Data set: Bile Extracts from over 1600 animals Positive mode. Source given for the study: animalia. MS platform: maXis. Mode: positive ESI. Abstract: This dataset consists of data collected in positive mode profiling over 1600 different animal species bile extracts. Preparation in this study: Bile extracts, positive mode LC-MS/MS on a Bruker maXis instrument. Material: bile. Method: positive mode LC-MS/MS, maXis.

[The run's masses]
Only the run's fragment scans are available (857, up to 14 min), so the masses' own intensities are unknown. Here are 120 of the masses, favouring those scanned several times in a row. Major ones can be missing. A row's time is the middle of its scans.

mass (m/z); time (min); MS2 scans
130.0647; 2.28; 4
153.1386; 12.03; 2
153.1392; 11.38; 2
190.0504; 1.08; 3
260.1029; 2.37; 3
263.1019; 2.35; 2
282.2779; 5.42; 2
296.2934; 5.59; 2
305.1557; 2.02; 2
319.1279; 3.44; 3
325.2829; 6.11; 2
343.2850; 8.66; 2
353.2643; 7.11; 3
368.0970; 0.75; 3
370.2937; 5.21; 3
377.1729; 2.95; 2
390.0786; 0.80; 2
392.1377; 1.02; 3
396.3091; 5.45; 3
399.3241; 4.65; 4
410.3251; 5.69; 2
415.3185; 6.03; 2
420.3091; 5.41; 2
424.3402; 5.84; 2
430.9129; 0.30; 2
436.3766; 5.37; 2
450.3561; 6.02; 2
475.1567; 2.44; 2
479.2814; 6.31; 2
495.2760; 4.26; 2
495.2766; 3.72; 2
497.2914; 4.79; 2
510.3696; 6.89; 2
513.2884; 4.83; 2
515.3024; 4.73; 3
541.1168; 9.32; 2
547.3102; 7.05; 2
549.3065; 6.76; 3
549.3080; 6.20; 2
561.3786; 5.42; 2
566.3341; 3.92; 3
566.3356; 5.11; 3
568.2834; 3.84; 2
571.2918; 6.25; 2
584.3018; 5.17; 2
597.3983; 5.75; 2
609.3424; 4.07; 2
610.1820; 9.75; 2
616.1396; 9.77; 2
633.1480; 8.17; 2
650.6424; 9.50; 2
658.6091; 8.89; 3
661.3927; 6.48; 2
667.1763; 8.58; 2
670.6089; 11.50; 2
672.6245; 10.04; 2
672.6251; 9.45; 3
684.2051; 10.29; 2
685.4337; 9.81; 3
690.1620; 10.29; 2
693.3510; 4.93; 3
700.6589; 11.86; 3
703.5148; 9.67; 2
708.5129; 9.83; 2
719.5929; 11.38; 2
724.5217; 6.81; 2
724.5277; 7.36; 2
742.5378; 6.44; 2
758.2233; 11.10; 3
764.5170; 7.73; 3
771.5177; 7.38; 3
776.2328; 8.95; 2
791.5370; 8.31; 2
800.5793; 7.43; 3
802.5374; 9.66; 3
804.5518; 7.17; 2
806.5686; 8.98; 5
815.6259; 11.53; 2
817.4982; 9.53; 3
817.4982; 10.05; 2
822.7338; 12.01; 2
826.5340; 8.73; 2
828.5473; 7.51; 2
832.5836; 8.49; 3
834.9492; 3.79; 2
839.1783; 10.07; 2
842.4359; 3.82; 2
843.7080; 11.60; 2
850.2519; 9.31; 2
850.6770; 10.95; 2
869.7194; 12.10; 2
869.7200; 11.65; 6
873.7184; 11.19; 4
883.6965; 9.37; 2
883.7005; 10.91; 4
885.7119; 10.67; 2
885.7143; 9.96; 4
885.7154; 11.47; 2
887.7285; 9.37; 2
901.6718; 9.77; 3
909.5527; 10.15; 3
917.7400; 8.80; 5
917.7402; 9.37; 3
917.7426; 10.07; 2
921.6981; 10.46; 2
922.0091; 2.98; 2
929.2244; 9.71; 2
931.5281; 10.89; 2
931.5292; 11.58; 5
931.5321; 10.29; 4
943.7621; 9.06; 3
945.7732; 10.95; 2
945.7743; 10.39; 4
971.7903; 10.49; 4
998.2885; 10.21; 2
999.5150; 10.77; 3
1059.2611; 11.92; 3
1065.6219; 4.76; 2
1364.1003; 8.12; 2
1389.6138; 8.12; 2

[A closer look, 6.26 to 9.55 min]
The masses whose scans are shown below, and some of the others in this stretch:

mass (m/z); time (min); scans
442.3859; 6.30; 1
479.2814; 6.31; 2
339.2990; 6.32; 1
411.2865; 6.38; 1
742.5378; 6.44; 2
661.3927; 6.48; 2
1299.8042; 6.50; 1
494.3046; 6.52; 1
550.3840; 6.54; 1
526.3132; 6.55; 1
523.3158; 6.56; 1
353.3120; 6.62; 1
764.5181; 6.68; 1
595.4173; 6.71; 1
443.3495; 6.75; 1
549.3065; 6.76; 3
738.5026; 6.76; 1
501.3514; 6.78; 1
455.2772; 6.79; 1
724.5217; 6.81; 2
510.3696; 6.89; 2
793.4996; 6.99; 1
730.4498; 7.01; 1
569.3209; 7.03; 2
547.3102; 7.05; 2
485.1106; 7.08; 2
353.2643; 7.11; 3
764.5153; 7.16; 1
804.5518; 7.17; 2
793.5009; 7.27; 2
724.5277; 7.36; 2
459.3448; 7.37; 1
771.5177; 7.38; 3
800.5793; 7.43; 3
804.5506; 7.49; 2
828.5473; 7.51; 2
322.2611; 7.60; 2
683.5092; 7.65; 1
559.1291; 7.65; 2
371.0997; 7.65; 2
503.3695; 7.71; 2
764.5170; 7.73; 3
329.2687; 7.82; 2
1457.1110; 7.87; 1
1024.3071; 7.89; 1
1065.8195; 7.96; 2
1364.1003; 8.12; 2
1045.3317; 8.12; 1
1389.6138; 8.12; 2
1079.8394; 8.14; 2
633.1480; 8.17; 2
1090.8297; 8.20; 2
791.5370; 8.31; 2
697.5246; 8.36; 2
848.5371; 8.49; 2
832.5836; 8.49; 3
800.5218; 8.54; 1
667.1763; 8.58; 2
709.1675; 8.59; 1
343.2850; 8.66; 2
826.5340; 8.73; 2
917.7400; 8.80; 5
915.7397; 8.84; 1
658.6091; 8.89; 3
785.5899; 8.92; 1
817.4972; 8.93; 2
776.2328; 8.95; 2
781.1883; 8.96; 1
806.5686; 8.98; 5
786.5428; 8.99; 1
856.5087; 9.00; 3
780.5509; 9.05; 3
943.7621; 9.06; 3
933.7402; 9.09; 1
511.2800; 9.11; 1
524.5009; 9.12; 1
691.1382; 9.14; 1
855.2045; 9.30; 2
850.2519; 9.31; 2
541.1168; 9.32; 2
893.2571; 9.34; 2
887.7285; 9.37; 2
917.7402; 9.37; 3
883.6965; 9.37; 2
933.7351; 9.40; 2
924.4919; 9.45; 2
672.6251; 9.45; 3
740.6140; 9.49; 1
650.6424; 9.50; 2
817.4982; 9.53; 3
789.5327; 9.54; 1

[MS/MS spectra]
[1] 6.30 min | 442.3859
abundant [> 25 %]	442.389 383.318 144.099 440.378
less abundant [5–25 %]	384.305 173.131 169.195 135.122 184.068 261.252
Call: Best ion formula, uncertain: C26H52NO4+. A better scan would help confirm this.

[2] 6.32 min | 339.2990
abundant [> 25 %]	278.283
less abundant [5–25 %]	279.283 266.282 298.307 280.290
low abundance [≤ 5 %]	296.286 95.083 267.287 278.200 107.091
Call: Best ion formula, uncertain: C20H39N2O2+. Estimated probability 0.50.
Peaks:
  m/z 266.282 C18H36N+ (loss of C2H3NO2)
  m/z 278.283 C19H36N+ (loss of CH3NO2)

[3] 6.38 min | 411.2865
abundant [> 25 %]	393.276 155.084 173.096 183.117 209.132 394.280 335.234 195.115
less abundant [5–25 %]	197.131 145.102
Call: Composition C25H40NaO3+; not identified further. Another ion of the same compound would help confirm this. Estimated probability 0.93.
Peaks:
  m/z 145.102 C11H13+
  m/z 155.084 C12H11+
  m/z 173.096 C12H13O+
  m/z 183.117 C14H15+
  m/z 209.132 C16H17+
  m/z 393.276 C25H38NaO2+ (loss of H2O)

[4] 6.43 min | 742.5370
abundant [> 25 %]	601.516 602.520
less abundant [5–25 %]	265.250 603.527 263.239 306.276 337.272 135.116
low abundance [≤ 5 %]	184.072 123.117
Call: PE 36:3, C41H76NO8P, [M+H]+; phosphatidylethanolamine by its class-specific fragments.
Peaks:
  m/z 123.117 C9H15+
  m/z 135.116 C10H15+
  m/z 263.239 C18H31O+
  m/z 265.250 C18H33O+
  m/z 306.276 C20H36NO+
  m/z 337.272 C21H37O3+
  m/z 601.516 C39H69O4+

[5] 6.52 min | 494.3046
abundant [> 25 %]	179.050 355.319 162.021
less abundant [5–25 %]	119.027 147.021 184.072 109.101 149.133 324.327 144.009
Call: By mass alone: 149.133 C11H17+, 109.101 C8H13+. Candidate ion formulas, none certain: C24H49NO5PS+ 0.09.

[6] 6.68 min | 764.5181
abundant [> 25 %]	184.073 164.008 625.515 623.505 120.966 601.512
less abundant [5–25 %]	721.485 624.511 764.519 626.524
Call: Composition C41H76NNaO8P+; not identified further. Estimated probability 0.98. Likely class: Glycerophospholipids.
Peaks:
  m/z 164.008 C2H8NNaO4P+
  m/z 764.519 C41H76NNaO8P+ precursor

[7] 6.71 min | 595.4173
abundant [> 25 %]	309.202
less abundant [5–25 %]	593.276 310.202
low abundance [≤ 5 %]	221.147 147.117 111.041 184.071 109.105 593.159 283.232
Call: Best ion formula, uncertain: C32H60NaO8+. Estimated probability 0.78.
Peaks:
  m/z 309.202 C16H30NaO4+

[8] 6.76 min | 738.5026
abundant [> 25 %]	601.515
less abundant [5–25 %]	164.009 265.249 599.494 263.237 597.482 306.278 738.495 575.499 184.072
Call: Best ion formula, uncertain: C39H74NNaO8P+. Estimated probability 0.86. Likely class: Glycerophospholipids.
Peaks:
  m/z 164.009 C2H8NNaO4P+
  m/z 265.249 C16H34NaO+
  m/z 597.482 C37H66NaO4+
  m/z 601.515 C37H70NaO4+
  m/z 738.495 C39H74NNaO8P+ precursor

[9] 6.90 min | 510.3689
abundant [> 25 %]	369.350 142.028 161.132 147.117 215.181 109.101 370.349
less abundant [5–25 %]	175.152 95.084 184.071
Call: Best ion formula, uncertain: C29H53NO4P+. Estimated probability 0.74.
Peaks:
  m/z 95.084 C7H11+
  m/z 109.101 C8H13+
  m/z 147.117 C11H15+
  m/z 161.132 C12H17+
  m/z 184.071 C5H15NO4P+
  m/z 215.181 C16H23+
  m/z 369.350 C27H45+
  m/z 370.349 C26H44N+

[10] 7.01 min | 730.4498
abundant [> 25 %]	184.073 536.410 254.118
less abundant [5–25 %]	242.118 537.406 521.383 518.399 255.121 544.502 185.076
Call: Candidate ion formulas, none certain: C41H64NO10+ 0.73. Top candidate: [M+H]+ of C41H63NO10. If C41H64NO10+: assigned product ions: 537.406 C39H53O+, 521.383 C31H53O6+, 254.118 C16H16NO2+, 242.118 C15H16NO2+.

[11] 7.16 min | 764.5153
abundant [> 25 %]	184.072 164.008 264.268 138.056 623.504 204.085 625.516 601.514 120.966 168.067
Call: Best ion formula, uncertain: C41H76NNaO8P+. Estimated probability 0.56.
Peaks:
  m/z 138.056 C7H8NO2+
  m/z 164.008 C2H8NNaO4P+

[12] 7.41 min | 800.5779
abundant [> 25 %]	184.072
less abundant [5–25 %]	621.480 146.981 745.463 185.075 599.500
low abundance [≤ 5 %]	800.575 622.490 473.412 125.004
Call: C44H83NO9P+; most likely C44H82NO9P as [M+H]+. No structure assigned. Estimated probability 0.90.
Peaks:
  m/z 184.072 C5H15NO4P+
  m/z 599.500 C39H67O4+
  m/z 800.575 C44H83NO9P+ precursor

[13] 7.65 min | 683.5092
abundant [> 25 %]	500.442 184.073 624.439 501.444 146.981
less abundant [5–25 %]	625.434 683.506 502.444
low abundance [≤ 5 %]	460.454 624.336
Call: Composition C36H73N2NaO6P+; not identified further. Estimated probability 0.97.
Peaks:
  m/z 146.981 C2H5NaO4P+
  m/z 460.454 C31H58NO+
  m/z 624.439 C33H64NNaO6P+ (loss of C3H9N)
  m/z 625.434 C32H63N2NaO6P+ (loss of C4H10)
  m/z 683.506 C36H73N2NaO6P+ precursor

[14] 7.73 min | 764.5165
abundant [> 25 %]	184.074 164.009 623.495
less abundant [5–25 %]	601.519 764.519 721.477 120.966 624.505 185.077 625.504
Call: Composition C41H76NNaO8P+; not identified further. Estimated probability 0.98.
Peaks:
  m/z 721.477 C39H71NaO8P+ (loss of C2H5N)
  m/z 764.519 C41H76NNaO8P+ precursor

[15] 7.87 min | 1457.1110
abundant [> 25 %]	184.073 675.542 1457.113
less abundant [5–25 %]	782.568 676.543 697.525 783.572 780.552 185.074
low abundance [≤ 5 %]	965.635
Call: Best ion formula, uncertain: C78H160N3O16P2+. Another ion of the same compound would help confirm this.

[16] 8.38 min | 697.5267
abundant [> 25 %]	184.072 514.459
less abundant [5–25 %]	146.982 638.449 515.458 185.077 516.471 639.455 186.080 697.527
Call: Composition C37H75N2NaO6P+; not identified further. Estimated probability 0.95.
Peaks:
  m/z 146.982 C2H5NaO4P+
  m/z 638.449 C34H66NNaO6P+ (loss of C3H9N)
  m/z 697.527 C37H75N2NaO6P+ precursor

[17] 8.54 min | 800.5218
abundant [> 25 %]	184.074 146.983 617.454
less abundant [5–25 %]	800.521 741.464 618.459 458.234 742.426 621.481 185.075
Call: Probably PC 38:8;O, C46H76NO9P, as [M+H-H2O]+. Estimated probability 0.74.
Peaks:
  m/z 146.983 C4H4O4P+
  m/z 184.074 C5H15NO4P+
  m/z 458.234 C22H37NO7P+
  m/z 800.521 C46H75NO8P+ precursor

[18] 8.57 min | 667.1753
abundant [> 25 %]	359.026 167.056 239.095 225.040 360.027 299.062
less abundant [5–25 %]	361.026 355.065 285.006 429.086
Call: Likely siloxane background ion. Estimated probability 0.95.

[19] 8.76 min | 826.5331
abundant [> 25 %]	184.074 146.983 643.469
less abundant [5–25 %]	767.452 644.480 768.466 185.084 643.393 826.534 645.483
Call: Tentatively the lipid PC 40:9;O (C48H78NO9P, [M+H-H2O]+). A better scan would help confirm this. Estimated probability 0.70.
Peaks:
  m/z 146.983 C4H4O4P+
  m/z 826.534 C48H77NO8P+ precursor

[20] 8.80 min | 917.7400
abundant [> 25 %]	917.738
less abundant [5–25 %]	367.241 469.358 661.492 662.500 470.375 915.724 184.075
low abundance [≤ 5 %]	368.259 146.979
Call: Best ion formula, uncertain: C58H100NaO6+. What was isolated is the M+2 isotope of that ion.

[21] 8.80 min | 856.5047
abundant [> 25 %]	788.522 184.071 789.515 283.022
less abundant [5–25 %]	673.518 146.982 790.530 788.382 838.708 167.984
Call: Best ion formula, uncertain: C46H76NNaO10P+. Another ion of the same compound would help confirm this. Estimated probability 0.50.
Peaks:
  m/z 146.982 C2H5NaO4P+

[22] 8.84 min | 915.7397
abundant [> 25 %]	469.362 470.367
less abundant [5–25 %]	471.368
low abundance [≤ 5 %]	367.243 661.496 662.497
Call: Best ion formula, uncertain: C58H100NaO6+. Estimated probability 0.76.

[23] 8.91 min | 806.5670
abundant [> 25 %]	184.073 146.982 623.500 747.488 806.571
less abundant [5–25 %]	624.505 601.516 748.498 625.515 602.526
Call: Best ion formula, uncertain: C44H82NNaO8P+. Estimated probability 0.74.
Peaks:
  m/z 146.982 C2H5NaO4P+
  m/z 747.488 C41H73NaO8P+ (loss of C3H9N)
  m/z 806.571 C44H82NNaO8P+ precursor

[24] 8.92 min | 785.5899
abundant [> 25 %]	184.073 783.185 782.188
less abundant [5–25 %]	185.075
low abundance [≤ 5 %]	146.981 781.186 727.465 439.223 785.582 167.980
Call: Best ion formula, uncertain: C44H83NO8P+. What was isolated is the M+1 isotope of that ion.

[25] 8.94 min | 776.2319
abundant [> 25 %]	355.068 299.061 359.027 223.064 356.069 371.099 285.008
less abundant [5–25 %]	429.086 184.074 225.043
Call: Likely siloxane background ion. Estimated probability 0.95.

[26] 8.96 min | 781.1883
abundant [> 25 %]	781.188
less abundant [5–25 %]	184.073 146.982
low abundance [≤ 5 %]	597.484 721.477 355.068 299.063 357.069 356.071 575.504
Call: Likely siloxane background ion. A better scan would help confirm this. Estimated probability 0.93.

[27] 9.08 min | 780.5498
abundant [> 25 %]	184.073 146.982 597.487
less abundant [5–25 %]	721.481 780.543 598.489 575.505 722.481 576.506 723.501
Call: Best ion formula, uncertain: C42H80NNaO8P+. Estimated probability 0.62.
Peaks:
  m/z 146.982 C2H5NaO4P+
  m/z 721.481 C39H71NaO8P+ (loss of C3H9N)
  m/z 780.543 C42H80NNaO8P+ precursor

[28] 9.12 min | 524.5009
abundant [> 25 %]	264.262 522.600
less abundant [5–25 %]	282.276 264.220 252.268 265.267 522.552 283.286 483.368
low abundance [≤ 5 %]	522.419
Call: Composition C33H66NO3+; not identified further. A better scan would help confirm this. Much of the strong signal is not assigned to this ion.

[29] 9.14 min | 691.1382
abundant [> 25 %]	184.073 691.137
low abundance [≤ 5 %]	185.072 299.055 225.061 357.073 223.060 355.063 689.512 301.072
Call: Likely inorganic or metal-containing ion. A better scan would help confirm this. Estimated probability 0.78.

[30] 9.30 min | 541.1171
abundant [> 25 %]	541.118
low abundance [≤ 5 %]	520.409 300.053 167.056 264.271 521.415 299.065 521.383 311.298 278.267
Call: Likely siloxane background ion. A better scan would help confirm this. Estimated probability 0.93.

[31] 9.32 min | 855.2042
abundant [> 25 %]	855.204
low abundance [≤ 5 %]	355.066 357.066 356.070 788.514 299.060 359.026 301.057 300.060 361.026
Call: Best ion formula, uncertain: C42H40NaO18+. A better scan would help confirm this. Estimated probability 0.73.
Peaks:
  m/z 301.057 C12H13O9+
  m/z 855.204 C42H40NaO18+ precursor

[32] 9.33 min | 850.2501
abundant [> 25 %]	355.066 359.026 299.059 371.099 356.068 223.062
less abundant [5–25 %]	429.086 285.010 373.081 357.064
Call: Likely siloxane background ion. Estimated probability 0.95.

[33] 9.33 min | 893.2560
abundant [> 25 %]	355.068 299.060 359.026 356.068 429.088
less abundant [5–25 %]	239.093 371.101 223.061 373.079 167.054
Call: Likely siloxane background ion. Estimated probability 0.95.

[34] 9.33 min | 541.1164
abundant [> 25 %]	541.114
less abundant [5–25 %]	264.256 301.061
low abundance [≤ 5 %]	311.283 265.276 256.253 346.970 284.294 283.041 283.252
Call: Likely siloxane background ion. A better scan would help confirm this. Estimated probability 0.93.

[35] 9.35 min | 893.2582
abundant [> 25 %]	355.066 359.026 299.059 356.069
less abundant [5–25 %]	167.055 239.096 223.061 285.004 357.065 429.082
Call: Likely siloxane background ion. Estimated probability 0.95.

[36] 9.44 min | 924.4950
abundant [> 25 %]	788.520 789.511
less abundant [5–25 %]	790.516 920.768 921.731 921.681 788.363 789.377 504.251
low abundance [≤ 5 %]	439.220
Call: Best ion formula, uncertain: C47H74NO17+.

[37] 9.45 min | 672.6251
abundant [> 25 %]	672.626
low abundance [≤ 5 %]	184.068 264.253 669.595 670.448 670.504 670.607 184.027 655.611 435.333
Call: Best ion formula, uncertain: C42H83NNaO3+. Another ion of the same compound would help confirm this.

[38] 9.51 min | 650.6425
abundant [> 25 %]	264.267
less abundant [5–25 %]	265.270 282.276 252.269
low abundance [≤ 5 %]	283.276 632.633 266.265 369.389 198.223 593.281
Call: The fragments point to ceramide: Cer 18:1;O2/24:0, C42H83NO3, [M+H]+.
Peaks:
  m/z 252.269 C17H34N+
  m/z 264.267 C18H34N+

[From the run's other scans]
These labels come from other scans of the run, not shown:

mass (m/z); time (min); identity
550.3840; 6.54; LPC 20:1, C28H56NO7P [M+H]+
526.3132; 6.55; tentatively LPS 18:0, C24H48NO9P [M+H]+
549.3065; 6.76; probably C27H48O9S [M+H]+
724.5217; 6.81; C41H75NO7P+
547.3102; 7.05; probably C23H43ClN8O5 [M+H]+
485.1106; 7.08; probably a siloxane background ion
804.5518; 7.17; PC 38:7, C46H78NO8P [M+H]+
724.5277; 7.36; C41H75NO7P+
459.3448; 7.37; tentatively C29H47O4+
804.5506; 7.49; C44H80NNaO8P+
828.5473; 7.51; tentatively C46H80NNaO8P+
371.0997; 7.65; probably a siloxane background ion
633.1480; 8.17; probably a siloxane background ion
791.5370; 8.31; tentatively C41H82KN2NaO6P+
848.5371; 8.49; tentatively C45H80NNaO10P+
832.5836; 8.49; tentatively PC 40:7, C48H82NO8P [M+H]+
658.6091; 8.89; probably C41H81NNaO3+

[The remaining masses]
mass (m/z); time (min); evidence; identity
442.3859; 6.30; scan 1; tentatively C26H52NO4+
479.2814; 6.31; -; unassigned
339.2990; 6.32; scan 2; tentatively C20H39N2O2+
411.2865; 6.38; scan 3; probably C25H40NaO3+
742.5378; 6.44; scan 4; PE 36:3, C41H76NO8P [M+H]+
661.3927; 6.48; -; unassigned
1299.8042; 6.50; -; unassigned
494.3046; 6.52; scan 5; unassigned
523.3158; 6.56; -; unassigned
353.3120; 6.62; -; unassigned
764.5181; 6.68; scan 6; C41H76NNaO8P+
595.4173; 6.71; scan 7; tentatively C32H60NaO8+
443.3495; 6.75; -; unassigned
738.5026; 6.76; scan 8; tentatively C39H74NNaO8P+
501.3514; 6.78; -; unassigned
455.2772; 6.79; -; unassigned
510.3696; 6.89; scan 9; tentatively C29H53NO4P+
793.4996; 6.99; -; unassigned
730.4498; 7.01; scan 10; unassigned
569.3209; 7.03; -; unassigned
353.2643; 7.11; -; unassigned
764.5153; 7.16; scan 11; tentatively C41H76NNaO8P+
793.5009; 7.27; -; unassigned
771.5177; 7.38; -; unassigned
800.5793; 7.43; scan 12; probably C44H82NO9P [M+H]+
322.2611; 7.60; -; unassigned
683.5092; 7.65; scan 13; C36H73N2NaO6P+
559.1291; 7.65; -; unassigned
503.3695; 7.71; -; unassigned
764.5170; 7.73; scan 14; C41H76NNaO8P+
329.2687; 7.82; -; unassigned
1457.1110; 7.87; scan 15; tentatively C78H160N3O16P2+
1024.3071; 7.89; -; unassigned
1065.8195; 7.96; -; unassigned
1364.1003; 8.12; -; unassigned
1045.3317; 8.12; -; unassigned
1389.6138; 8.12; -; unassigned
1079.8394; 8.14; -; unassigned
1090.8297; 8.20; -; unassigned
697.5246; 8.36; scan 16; C37H75N2NaO6P+
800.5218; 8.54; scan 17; likely PC 38:8;O, C46H76NO9P [M+H-H2O]+
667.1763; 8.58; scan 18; probably a siloxane background ion
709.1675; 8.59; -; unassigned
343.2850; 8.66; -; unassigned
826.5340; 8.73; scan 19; tentatively PC 40:9;O, C48H78NO9P [M+H-H2O]+
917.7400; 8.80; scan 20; perhaps an isotope peak of C58H100NaO6+
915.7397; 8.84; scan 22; tentatively C58H100NaO6+
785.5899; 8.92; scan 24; perhaps an isotope peak of C44H83NO8P+
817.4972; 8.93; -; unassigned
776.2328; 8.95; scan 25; probably a siloxane background ion
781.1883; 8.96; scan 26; probably a siloxane background ion
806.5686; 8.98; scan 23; tentatively C44H82NNaO8P+
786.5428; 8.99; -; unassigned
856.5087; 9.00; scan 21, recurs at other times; tentatively C46H76NNaO10P+ (perhaps background, or a peak's tail)
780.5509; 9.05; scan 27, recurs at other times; tentatively C42H80NNaO8P+ (perhaps background, or a peak's tail)
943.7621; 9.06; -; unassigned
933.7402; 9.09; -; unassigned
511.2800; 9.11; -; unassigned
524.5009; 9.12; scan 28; probably C33H66NO3+ (the spectrum may be mixed)
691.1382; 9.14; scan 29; probably an inorganic or metal-containing ion
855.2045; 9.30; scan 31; tentatively C42H40NaO18+
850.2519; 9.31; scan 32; probably a siloxane background ion
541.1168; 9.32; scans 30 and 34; probably a siloxane background ion
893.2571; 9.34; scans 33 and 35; probably a siloxane background ion
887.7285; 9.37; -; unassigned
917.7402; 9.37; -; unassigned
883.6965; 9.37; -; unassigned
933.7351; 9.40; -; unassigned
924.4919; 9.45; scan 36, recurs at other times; tentatively C47H74NO17+ (perhaps background, or a peak's tail)
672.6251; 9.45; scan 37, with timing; probably [M+Na]+ of the molecule that gives 650.6424 (Cer 18:1;O2/24:0)
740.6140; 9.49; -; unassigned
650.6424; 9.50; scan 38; Cer 18:1;O2/24:0, C42H83NO3 [M+H]+
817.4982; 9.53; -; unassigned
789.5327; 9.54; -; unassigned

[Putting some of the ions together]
- At 9.50 min, 2 masses probably come from one molecule, Cer 18:1;O2/24:0 (C42H83NO3): 650.6424 [M+H]+ and 672.6251 [M+Na]+.